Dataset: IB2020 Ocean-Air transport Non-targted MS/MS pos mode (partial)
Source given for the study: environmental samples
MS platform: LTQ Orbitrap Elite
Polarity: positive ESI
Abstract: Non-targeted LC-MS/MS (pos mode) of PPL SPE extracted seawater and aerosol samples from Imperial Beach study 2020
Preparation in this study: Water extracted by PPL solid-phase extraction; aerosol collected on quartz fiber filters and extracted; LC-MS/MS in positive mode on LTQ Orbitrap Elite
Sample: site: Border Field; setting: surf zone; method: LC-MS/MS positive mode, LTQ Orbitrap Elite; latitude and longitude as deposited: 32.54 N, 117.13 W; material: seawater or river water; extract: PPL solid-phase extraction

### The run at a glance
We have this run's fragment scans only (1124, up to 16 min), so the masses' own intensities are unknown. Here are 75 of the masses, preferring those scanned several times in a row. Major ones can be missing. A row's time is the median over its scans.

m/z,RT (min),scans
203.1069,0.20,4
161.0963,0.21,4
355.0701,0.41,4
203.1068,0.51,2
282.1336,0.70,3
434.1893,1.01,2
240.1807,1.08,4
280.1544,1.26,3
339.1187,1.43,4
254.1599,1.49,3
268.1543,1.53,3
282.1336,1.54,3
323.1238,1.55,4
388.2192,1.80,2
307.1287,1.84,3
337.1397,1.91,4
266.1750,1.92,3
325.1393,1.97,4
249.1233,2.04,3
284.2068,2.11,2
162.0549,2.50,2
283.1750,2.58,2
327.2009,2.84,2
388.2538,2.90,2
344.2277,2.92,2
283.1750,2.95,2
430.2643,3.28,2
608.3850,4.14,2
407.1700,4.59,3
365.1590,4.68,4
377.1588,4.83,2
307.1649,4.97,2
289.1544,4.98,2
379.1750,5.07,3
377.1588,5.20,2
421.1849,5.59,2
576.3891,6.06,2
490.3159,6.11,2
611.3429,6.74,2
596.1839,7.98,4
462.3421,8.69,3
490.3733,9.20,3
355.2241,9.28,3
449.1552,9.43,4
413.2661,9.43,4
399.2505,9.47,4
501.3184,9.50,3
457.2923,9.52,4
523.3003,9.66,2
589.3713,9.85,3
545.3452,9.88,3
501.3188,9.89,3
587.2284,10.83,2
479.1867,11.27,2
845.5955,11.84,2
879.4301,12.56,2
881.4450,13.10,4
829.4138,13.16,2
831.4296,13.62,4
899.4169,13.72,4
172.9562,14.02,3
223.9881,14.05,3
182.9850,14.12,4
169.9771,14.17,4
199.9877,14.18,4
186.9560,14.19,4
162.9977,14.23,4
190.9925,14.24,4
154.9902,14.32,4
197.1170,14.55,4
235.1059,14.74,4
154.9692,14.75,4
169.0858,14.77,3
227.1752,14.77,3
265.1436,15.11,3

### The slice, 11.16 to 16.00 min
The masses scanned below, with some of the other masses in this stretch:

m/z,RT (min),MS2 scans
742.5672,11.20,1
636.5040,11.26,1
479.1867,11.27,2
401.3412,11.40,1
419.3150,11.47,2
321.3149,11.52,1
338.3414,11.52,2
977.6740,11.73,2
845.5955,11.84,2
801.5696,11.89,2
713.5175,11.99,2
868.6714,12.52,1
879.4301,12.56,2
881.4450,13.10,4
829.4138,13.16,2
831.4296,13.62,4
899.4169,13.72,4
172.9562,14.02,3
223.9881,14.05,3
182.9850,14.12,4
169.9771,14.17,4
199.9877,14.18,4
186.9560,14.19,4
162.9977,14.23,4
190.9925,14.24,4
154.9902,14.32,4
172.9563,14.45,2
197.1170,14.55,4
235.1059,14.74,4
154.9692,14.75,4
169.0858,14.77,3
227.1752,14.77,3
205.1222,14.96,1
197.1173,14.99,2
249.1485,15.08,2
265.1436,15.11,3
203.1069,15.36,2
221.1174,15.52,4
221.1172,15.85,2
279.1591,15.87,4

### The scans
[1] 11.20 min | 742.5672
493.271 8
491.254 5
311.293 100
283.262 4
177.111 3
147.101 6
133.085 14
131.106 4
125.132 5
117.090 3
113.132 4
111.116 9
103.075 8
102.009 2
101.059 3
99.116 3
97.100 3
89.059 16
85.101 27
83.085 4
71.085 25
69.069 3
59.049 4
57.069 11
Ion C38H80NO12+, likely [M+NH4]+ of C38H76O12; structure open.
Peak formulas, by exact mass:
  m/z 311.293 C20H39O2+
  m/z 147.101 C7H15O3+
  m/z 133.085 C6H13O3+
  m/z 125.132 C9H17+
  m/z 111.116 C8H15+
  m/z 103.075 C5H11O2+
  m/z 89.059 C4H9O2+
  m/z 85.101 C6H13+
  m/z 83.085 C6H11+
  m/z 71.085 C5H11+
  m/z 57.069 C4H9+
Candidates for C38H76O12 [M+NH4]+, with the chance of each:
  CCCCCCCCCCCCCCCCCC(=O)OCCOCCOCCOCCOCCOCCOCCOCCOCCOCCO, p=0.44
  not listed, p=0.56

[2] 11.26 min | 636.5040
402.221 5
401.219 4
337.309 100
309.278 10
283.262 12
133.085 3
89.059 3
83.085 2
Ion C34H70NO9+, likely [M+NH4]+ of C34H66O9; structure open.
Peak formulas, by exact mass:
  m/z 337.309 C22H41O2+
  m/z 309.278 C20H37O2+
  m/z 283.262 C18H35O2+
Candidates for C34H66O9 [M+NH4]+, with the chance of each:
  CCCCCCCCC=CCCCCCCCCCC(=O)OCCOCCOCCOCCOCCOCCOCCO, p=0.44
  CC(=CC(=O)OCCOCCOCCOCCOCCOCCOCCO)CCCC(C)CCCC(C)CCCC(C)C (in silico), p=0.07
  not listed, p=0.49

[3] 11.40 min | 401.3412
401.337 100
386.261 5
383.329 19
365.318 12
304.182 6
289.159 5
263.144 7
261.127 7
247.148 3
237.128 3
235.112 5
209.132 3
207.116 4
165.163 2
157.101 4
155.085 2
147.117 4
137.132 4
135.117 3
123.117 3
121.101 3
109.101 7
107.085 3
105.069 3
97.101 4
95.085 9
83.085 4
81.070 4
Composition C27H45O2+; not identified further. Class: Steroids and steroid derivatives.
Peak formulas, by exact mass:
  m/z 401.337 C27H45O2+ precursor
  m/z 383.329 C27H43O+ (H2O lost)
  m/z 365.318 C27H41+ (2 H2O lost)
  m/z 209.132 C16H17+
  m/z 165.163 C12H21+
  m/z 157.101 C12H13+
  m/z 155.085 C12H11+
  m/z 147.117 C11H15+
  m/z 137.132 C10H17+
  m/z 135.117 C10H15+
  m/z 123.117 C9H15+
  m/z 121.101 C9H13+
  m/z 109.101 C8H13+
  m/z 107.085 C8H11+
  m/z 105.069 C8H9+
  m/z 97.101 C7H13+
  m/z 95.085 C7H11+
  m/z 83.085 C6H11+
  m/z 81.070 C6H9+
Candidates for C27H44O2 [M+H]+, with the chance of each:
  alfacalcidol, C=C1C(=CC=C2CCCC3(C)C2CCC3C(C)CCCC(C)C)CC(O)CC1O, p=0.25
  7-Oxocholesterol, CC(C)CCCC(C)C1CCC2C3C(=O)C=C4CC(O)CCC4(C)C3CCC12C, p=0.10
  CC(C)CCCC(C)C1CCC2C3CC4=C5CC(O)CC(O4)C5(C)C3CCC12C, p=0.08
  25-epoxycholesterol, CC(CCC1OC1(C)C)C1CCC2C3CC=C4CC(O)CCC4(C)C3CCC12C, p=0.06
  not listed, p=0.51

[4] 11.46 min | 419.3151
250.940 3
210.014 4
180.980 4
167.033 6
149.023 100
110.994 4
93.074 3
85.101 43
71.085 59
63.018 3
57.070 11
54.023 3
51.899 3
C26H43O4+ fits the precursor's mass; [M+H]+ of C26H42O4. Structure not assigned.
Peak formulas, by exact mass:
  m/z 167.033 C8H7O4+
  m/z 149.023 C8H5O3+
  m/z 85.101 C6H13+
  m/z 71.085 C5H11+
  m/z 57.070 C4H9+

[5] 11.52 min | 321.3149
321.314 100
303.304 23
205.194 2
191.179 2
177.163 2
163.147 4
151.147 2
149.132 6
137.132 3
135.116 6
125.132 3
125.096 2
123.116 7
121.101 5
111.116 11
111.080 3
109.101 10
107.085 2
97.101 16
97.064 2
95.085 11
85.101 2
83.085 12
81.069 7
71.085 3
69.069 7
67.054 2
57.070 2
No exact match. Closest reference: FA 18:1 ([M+H-H2O]+ 265.2526), shifted by +56.0626 (+C4H8). That gives C22H41O+. Likely change: C4H8 more (longer chain).
Peak formulas, by exact mass:
  m/z 321.314 C22H41O+ precursor
  m/z 303.304 C22H39+ (H2O lost)
  m/z 205.194 C15H25+ (C7H16O lost)
  m/z 191.179 C14H23+ (C8H18O lost)
  m/z 177.163 C13H21+ (C9H20O lost)
  m/z 163.147 C12H19+ (C10H22O lost)
  m/z 151.147 C11H19+ (C11H22O lost)
  m/z 149.132 C11H17+ (C11H24O lost)
  m/z 137.132 C10H17+ (C12H24O lost)
  m/z 135.116 C10H15+ (C12H26O lost)
  m/z 125.132 C9H17+ (C13H24O lost)
  m/z 125.096 C8H13O+ (C14H28 lost)
  m/z 123.116 C9H15+ (C13H26O lost)
  m/z 121.101 C9H13+
  m/z 111.116 C8H15+
  m/z 111.080 C7H11O+
  m/z 109.101 C8H13+
  m/z 107.085 C8H11+
  m/z 97.101 C7H13+
  m/z 97.064 C6H9O+
  m/z 95.085 C7H11+
  m/z 85.101 C6H13+
  m/z 83.085 C6H11+
  m/z 81.069 C6H9+
  m/z 71.085 C5H11+
  m/z 69.069 C5H9+
  m/z 67.054 C5H7+
  m/z 57.070 C4H9+

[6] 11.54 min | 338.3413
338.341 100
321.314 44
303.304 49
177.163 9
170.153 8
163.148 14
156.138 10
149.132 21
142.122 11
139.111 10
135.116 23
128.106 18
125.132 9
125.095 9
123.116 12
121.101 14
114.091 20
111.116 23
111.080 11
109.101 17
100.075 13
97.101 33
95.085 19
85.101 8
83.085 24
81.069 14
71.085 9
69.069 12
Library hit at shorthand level: FA 22:1 amide | C22H43NO | [M+H]+. Class: fatty acid amide.
Peak formulas, by exact mass:
  m/z 338.341 C22H44NO+ precursor
  m/z 321.314 C22H41O+ (NH3 lost)
  m/z 303.304 C22H39+ (H2O + NH3 lost)
  m/z 177.163 C13H21+
  m/z 170.153 C10H20NO+ (C12H24 lost)
  m/z 163.148 C12H19+
  m/z 156.138 C9H18NO+ (C13H26 lost)
  m/z 149.132 C11H17+
  m/z 142.122 C8H16NO+ (C14H28 lost)
  m/z 139.111 C9H15O+ (C13H29N lost)
  m/z 135.116 C10H15+
  m/z 128.106 C7H14NO+
  m/z 125.132 C9H17+
  m/z 125.095 C8H13O+
  m/z 123.116 C9H15+
  m/z 121.101 C9H13+
  m/z 114.091 C6H12NO+
  m/z 111.116 C8H15+
  m/z 111.080 C7H11O+
  m/z 109.101 C8H13+
  m/z 100.075 C5H10NO+
  m/z 97.101 C7H13+
  m/z 95.085 C7H11+
  m/z 85.101 C6H13+
  m/z 83.085 C6H11+
  m/z 81.069 C6H9+

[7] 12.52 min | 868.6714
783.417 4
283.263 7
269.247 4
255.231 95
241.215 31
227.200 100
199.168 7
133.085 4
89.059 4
Ion C46H94NO13+, likely [M+NH4]+ of C46H90O13; structure open. Class: Glycerolipids.
Peak formulas, by exact mass:
  m/z 283.263 C18H35O2+
  m/z 255.231 C16H31O2+
  m/z 241.215 C15H29O2+
  m/z 227.200 C14H27O2+
  m/z 199.168 C12H23O2+
Candidates for C46H90O13 [M+NH4]+, with the chance of each:
  CCCCCCCCCCCCCC(=O)OCCOCCOCCOCCOCCOCCOCCOCCOCCOCCOC(=O)CCCCCCCCCCC (in silico), p=0.22
  not listed, p=0.78

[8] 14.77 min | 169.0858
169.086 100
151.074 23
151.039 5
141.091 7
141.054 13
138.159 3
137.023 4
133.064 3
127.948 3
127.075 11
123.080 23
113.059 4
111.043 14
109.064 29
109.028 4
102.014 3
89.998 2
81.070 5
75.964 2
Ion C9H13O3+, likely [M+H]+ of C9H12O3; structure open.
Peak formulas, by exact mass:
  m/z 169.086 C9H13O3+ precursor
  m/z 151.074 C9H11O2+ (H2O lost)
  m/z 141.091 C8H13O2+ (CO lost)
  m/z 141.054 C7H9O3+ (C2H4 lost)
  m/z 133.064 C9H9O+ (2 H2O lost)
  m/z 127.075 C7H11O2+ (C2H2O lost)
  m/z 123.080 C8H11O+ (CH2O2 lost)
  m/z 113.059 C6H9O2+ (C3H4O lost)
  m/z 111.043 C6H7O2+ (C3H6O lost)
  m/z 109.064 C7H9O+ (C2H4O2 lost)
  m/z 109.028 C6H5O2+ (C3H8O lost)
  m/z 81.070 C6H9+ (C3H4O3 lost)
Candidates for C9H12O3 [M+H]+, with the chance of each:
  3-methyl-2-(3-oxobutyl)-2H-furan-5-one, CC(=O)CCC1OC(=O)C=C1C, p=0.11
  3,5-dimethyl-5-(2-oxopropyl)furan-2-one, CC(=O)CC1(C)C=C(C)C(=O)O1, p=0.04
  8-oxaspiro[4.5]decane-7,9-dione, O=C1CC2(CCCC2)CC(=O)O1, p=0.03
  not listed, p=0.82

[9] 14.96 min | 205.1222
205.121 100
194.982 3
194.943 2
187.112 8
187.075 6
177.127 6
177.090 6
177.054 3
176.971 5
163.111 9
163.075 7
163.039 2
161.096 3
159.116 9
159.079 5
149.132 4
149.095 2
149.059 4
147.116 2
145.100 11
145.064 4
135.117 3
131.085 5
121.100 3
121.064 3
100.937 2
Composition C13H17O2+; not identified further.
Peak formulas, by exact mass:
  m/z 205.121 C13H17O2+ precursor
  m/z 187.112 C13H15O+ (H2O lost)
  m/z 177.127 C12H17O+ (CO lost)
  m/z 177.090 C11H13O2+ (C2H4 lost)
  m/z 163.111 C11H15O+ (C2H2O lost)
  m/z 163.075 C10H11O2+ (C3H6 lost)
  m/z 161.096 C11H13O+ (C2H4O lost)
  m/z 159.116 C12H15+ (CH2O2 lost)
  m/z 159.079 C11H11O+ (C2H6O lost)
  m/z 149.132 C11H17+ (C2O2 lost)
  m/z 149.095 C10H13O+ (C3H4O lost)
  m/z 149.059 C9H9O2+ (C4H8 lost)
  m/z 147.116 C11H15+ (C2H2O2 lost)
  m/z 145.100 C11H13+ (C2H4O2 lost)
  m/z 145.064 C10H9O+ (C3H8O lost)
  m/z 135.117 C10H15+ (C3H2O2 lost)
  m/z 131.085 C10H11+ (C3H6O2 lost)
  m/z 121.100 C9H13+ (C4H4O2 lost)
  m/z 121.064 C8H9O+ (C5H8O lost)

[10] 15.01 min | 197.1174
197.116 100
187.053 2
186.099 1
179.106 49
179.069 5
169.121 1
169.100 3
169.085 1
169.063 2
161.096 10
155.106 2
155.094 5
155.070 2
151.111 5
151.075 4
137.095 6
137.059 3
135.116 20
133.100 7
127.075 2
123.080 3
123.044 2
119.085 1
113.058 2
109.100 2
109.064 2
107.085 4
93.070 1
C11H16O3, [M+H]+: Loliolide or an isomer (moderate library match). C1C(O)CC(C)(C)C2=CC(=O)OC12C. Belongs to Organoheterocyclic compounds > Benzofurans.
Peak formulas, by exact mass:
  m/z 197.116 C11H17O3+ precursor
  m/z 179.106 C11H15O2+ (H2O lost)
  m/z 169.121 C10H17O2+ (CO lost)
  m/z 161.096 C11H13O+ (2 H2O lost)
  m/z 151.111 C10H15O+ (CH2O2 lost)
  m/z 151.075 C9H11O2+ (C2H6O lost)
  m/z 137.095 C9H13O+ (C2H4O2 lost)
  m/z 137.059 C8H9O2+ (C3H8O lost)
  m/z 135.116 C10H15+ (CH2O3 lost)
  m/z 133.100 C10H13+ (CH2O2 + H2O lost)
  m/z 123.080 C8H11O+ (C3H6O2 lost)
  m/z 123.044 C7H7O2+ (C4H10O lost)
  m/z 119.085 C9H11+ (C2H6O3 lost)
  m/z 109.100 C8H13+ (C3H4O3 lost)
  m/z 109.064 C7H9O+ (C4H8O2 lost)
  m/z 107.085 C8H11+ (C3H6O3 lost)
  m/z 93.070 C7H9+ (C4H8O3 lost)

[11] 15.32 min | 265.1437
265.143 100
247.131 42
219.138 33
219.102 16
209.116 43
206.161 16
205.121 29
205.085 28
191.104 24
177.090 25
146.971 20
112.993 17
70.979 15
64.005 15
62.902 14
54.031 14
Composition C15H21O4+; not identified further.

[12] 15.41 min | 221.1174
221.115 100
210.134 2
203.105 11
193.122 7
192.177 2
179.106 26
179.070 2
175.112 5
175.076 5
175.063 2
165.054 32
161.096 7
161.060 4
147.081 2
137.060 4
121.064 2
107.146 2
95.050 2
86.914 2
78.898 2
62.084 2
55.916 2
Ion C13H17O3+, likely [M+H]+ of C13H16O3; structure open.
Peak formulas, by exact mass:
  m/z 221.115 C13H17O3+ precursor
  m/z 203.105 C13H15O2+ (H2O lost)
  m/z 193.122 C12H17O2+ (CO lost)
  m/z 179.106 C11H15O2+ (C2H2O lost)
  m/z 179.070 C10H11O3+ (C3H6 lost)
  m/z 175.112 C12H15O+ (CH2O2 lost)
  m/z 165.054 C9H9O3+ (C4H8 lost)
  m/z 161.096 C11H13O+ (C2H4O2 lost)
  m/z 161.060 C10H9O2+ (C3H8O lost)
  m/z 147.081 C10H11O+ (C3H6O2 lost)
  m/z 137.060 C8H9O2+ (C5H8O lost)
  m/z 121.064 C8H9O+ (C5H8O2 lost)

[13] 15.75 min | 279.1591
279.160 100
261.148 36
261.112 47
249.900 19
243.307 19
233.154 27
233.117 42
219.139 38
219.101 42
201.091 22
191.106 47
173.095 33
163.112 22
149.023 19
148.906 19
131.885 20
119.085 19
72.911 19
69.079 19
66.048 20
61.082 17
Composition C16H23O4+; not identified further.

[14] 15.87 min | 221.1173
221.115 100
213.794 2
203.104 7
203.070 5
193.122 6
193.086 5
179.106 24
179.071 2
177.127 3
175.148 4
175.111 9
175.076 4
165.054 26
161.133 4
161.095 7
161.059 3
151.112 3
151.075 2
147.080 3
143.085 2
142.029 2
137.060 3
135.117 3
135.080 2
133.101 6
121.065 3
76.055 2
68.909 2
Composition C13H17O3+; not identified further.
Peak formulas, by exact mass:
  m/z 221.115 C13H17O3+ precursor
  m/z 193.122 C12H17O2+ (CO lost)
  m/z 193.086 C11H13O3+ (C2H4 lost)
  m/z 179.106 C11H15O2+ (C2H2O lost)
  m/z 177.127 C12H17O+ (CO2 lost)
  m/z 175.111 C12H15O+ (CH2O2 lost)
  m/z 165.054 C9H9O3+ (C4H8 lost)
  m/z 161.095 C11H13O+ (C2H4O2 lost)
  m/z 161.059 C10H9O2+ (C3H8O lost)
  m/z 151.112 C10H15O+ (C3H2O2 lost)
  m/z 151.075 C9H11O2+ (C4H6O lost)
  m/z 147.080 C10H11O+ (C3H6O2 lost)
  m/z 143.085 C11H11+ (C2H6O3 lost)
  m/z 137.060 C8H9O2+ (C5H8O lost)
  m/z 135.117 C10H15+ (C3H2O3 lost)
  m/z 135.080 C9H11O+ (C4H6O2 lost)
  m/z 133.101 C10H13+ (C3H4O3 lost)
  m/z 121.065 C8H9O+ (C5H8O2 lost)

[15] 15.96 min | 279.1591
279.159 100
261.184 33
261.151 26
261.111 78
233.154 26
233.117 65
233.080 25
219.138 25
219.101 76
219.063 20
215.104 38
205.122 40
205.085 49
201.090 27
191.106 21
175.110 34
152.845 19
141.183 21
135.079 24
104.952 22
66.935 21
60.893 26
Composition C16H23O4+; not identified further.
Peak formulas, by exact mass:
  m/z 279.159 C16H23O4+ precursor
  m/z 233.117 C14H17O3+ (C2H6O lost)
  m/z 219.138 C14H19O2+ (C2H4O2 lost)
  m/z 219.101 C13H15O3+ (C3H8O lost)
  m/z 205.122 C13H17O2+ (C3H6O2 lost)
  m/z 205.085 C12H13O3+ (C4H10O lost)
  m/z 201.090 C13H13O2+
  m/z 191.106 C12H15O2+ (C4H8O2 lost)
  m/z 175.110 C12H15O+ (C4H8O3 lost)
  m/z 135.079 C9H11O+ (C7H12O3 lost)
Candidates for C16H22O4 [M+H]+, with the chance of each:
  COc1c2c(c(CC(C)O)c3c1OC(C)C3)OC(C)C2, p=0.13
  COc1c2c(c(CCCO)c3c1OC(C)C3)OC(C)C2, p=0.08
  COc1c2c(c(C(C)(C)O)c3c1OC(C)C3)OC(C)C2, p=0.07
  COc1c2c(c(C(C)CO)c3c1OC(C)C3)OC(C)C2, p=0.03
  not listed, p=0.69

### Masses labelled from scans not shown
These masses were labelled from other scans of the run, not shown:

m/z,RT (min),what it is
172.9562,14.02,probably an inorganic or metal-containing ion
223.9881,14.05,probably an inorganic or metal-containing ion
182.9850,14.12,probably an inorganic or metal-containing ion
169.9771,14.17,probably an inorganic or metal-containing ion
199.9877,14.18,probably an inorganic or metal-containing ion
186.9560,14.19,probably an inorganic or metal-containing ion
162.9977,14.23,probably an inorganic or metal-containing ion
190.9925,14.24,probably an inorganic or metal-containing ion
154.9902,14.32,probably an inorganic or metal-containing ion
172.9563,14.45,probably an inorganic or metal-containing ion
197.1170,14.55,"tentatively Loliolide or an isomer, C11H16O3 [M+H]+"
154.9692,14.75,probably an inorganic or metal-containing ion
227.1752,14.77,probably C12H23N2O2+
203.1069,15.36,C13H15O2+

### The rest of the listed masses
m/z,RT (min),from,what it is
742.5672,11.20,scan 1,probably C38H76O12 [M+NH4]+
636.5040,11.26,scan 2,probably C34H66O9 [M+NH4]+
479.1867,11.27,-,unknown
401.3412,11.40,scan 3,C27H45O2+
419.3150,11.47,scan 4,probably C26H42O4 [M+H]+
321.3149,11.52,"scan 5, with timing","probably [M+H-NH3]+ of the molecule that gives 338.3414 (putatively FA 22:1 amide), usually a lab contaminant"
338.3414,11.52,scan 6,"putatively FA 22:1 amide, C22H43NO [M+H]+, usually a lab contaminant"
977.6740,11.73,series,"likely a PEG-type polymer or detergent, one of a series with steps of C2H4O"
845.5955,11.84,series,"likely a PEG-type polymer or detergent, one of a series with steps of C2H4O"
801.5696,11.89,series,"likely a PEG-type polymer or detergent, one of a series with steps of C2H4O"
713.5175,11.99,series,"likely a PEG-type polymer or detergent, one of a series with steps of C2H4O"
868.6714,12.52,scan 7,probably C46H90O13 [M+NH4]+
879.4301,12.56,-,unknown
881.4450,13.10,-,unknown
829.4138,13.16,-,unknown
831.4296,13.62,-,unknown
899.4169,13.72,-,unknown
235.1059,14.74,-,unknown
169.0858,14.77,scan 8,probably C9H12O3 [M+H]+
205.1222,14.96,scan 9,C13H17O2+
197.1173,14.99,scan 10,"tentatively Loliolide or an isomer, C11H16O3 [M+H]+"
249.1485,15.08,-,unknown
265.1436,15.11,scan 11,probably C15H21O4+
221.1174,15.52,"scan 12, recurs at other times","probably C13H16O3 [M+H]+ (perhaps background, or a peak's tail)"
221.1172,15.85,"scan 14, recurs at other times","C13H17O3+ (perhaps background, or a peak's tail)"
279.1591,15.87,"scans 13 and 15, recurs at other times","probably C16H23O4+ (perhaps background, or a peak's tail)"

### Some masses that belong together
- At 11.52 min, 2 masses probably come from one molecule, putatively FA 22:1 amide (C22H43NO), usually a lab contaminant: 338.3414 [M+H]+ and 321.3149 [M+H-NH3]+.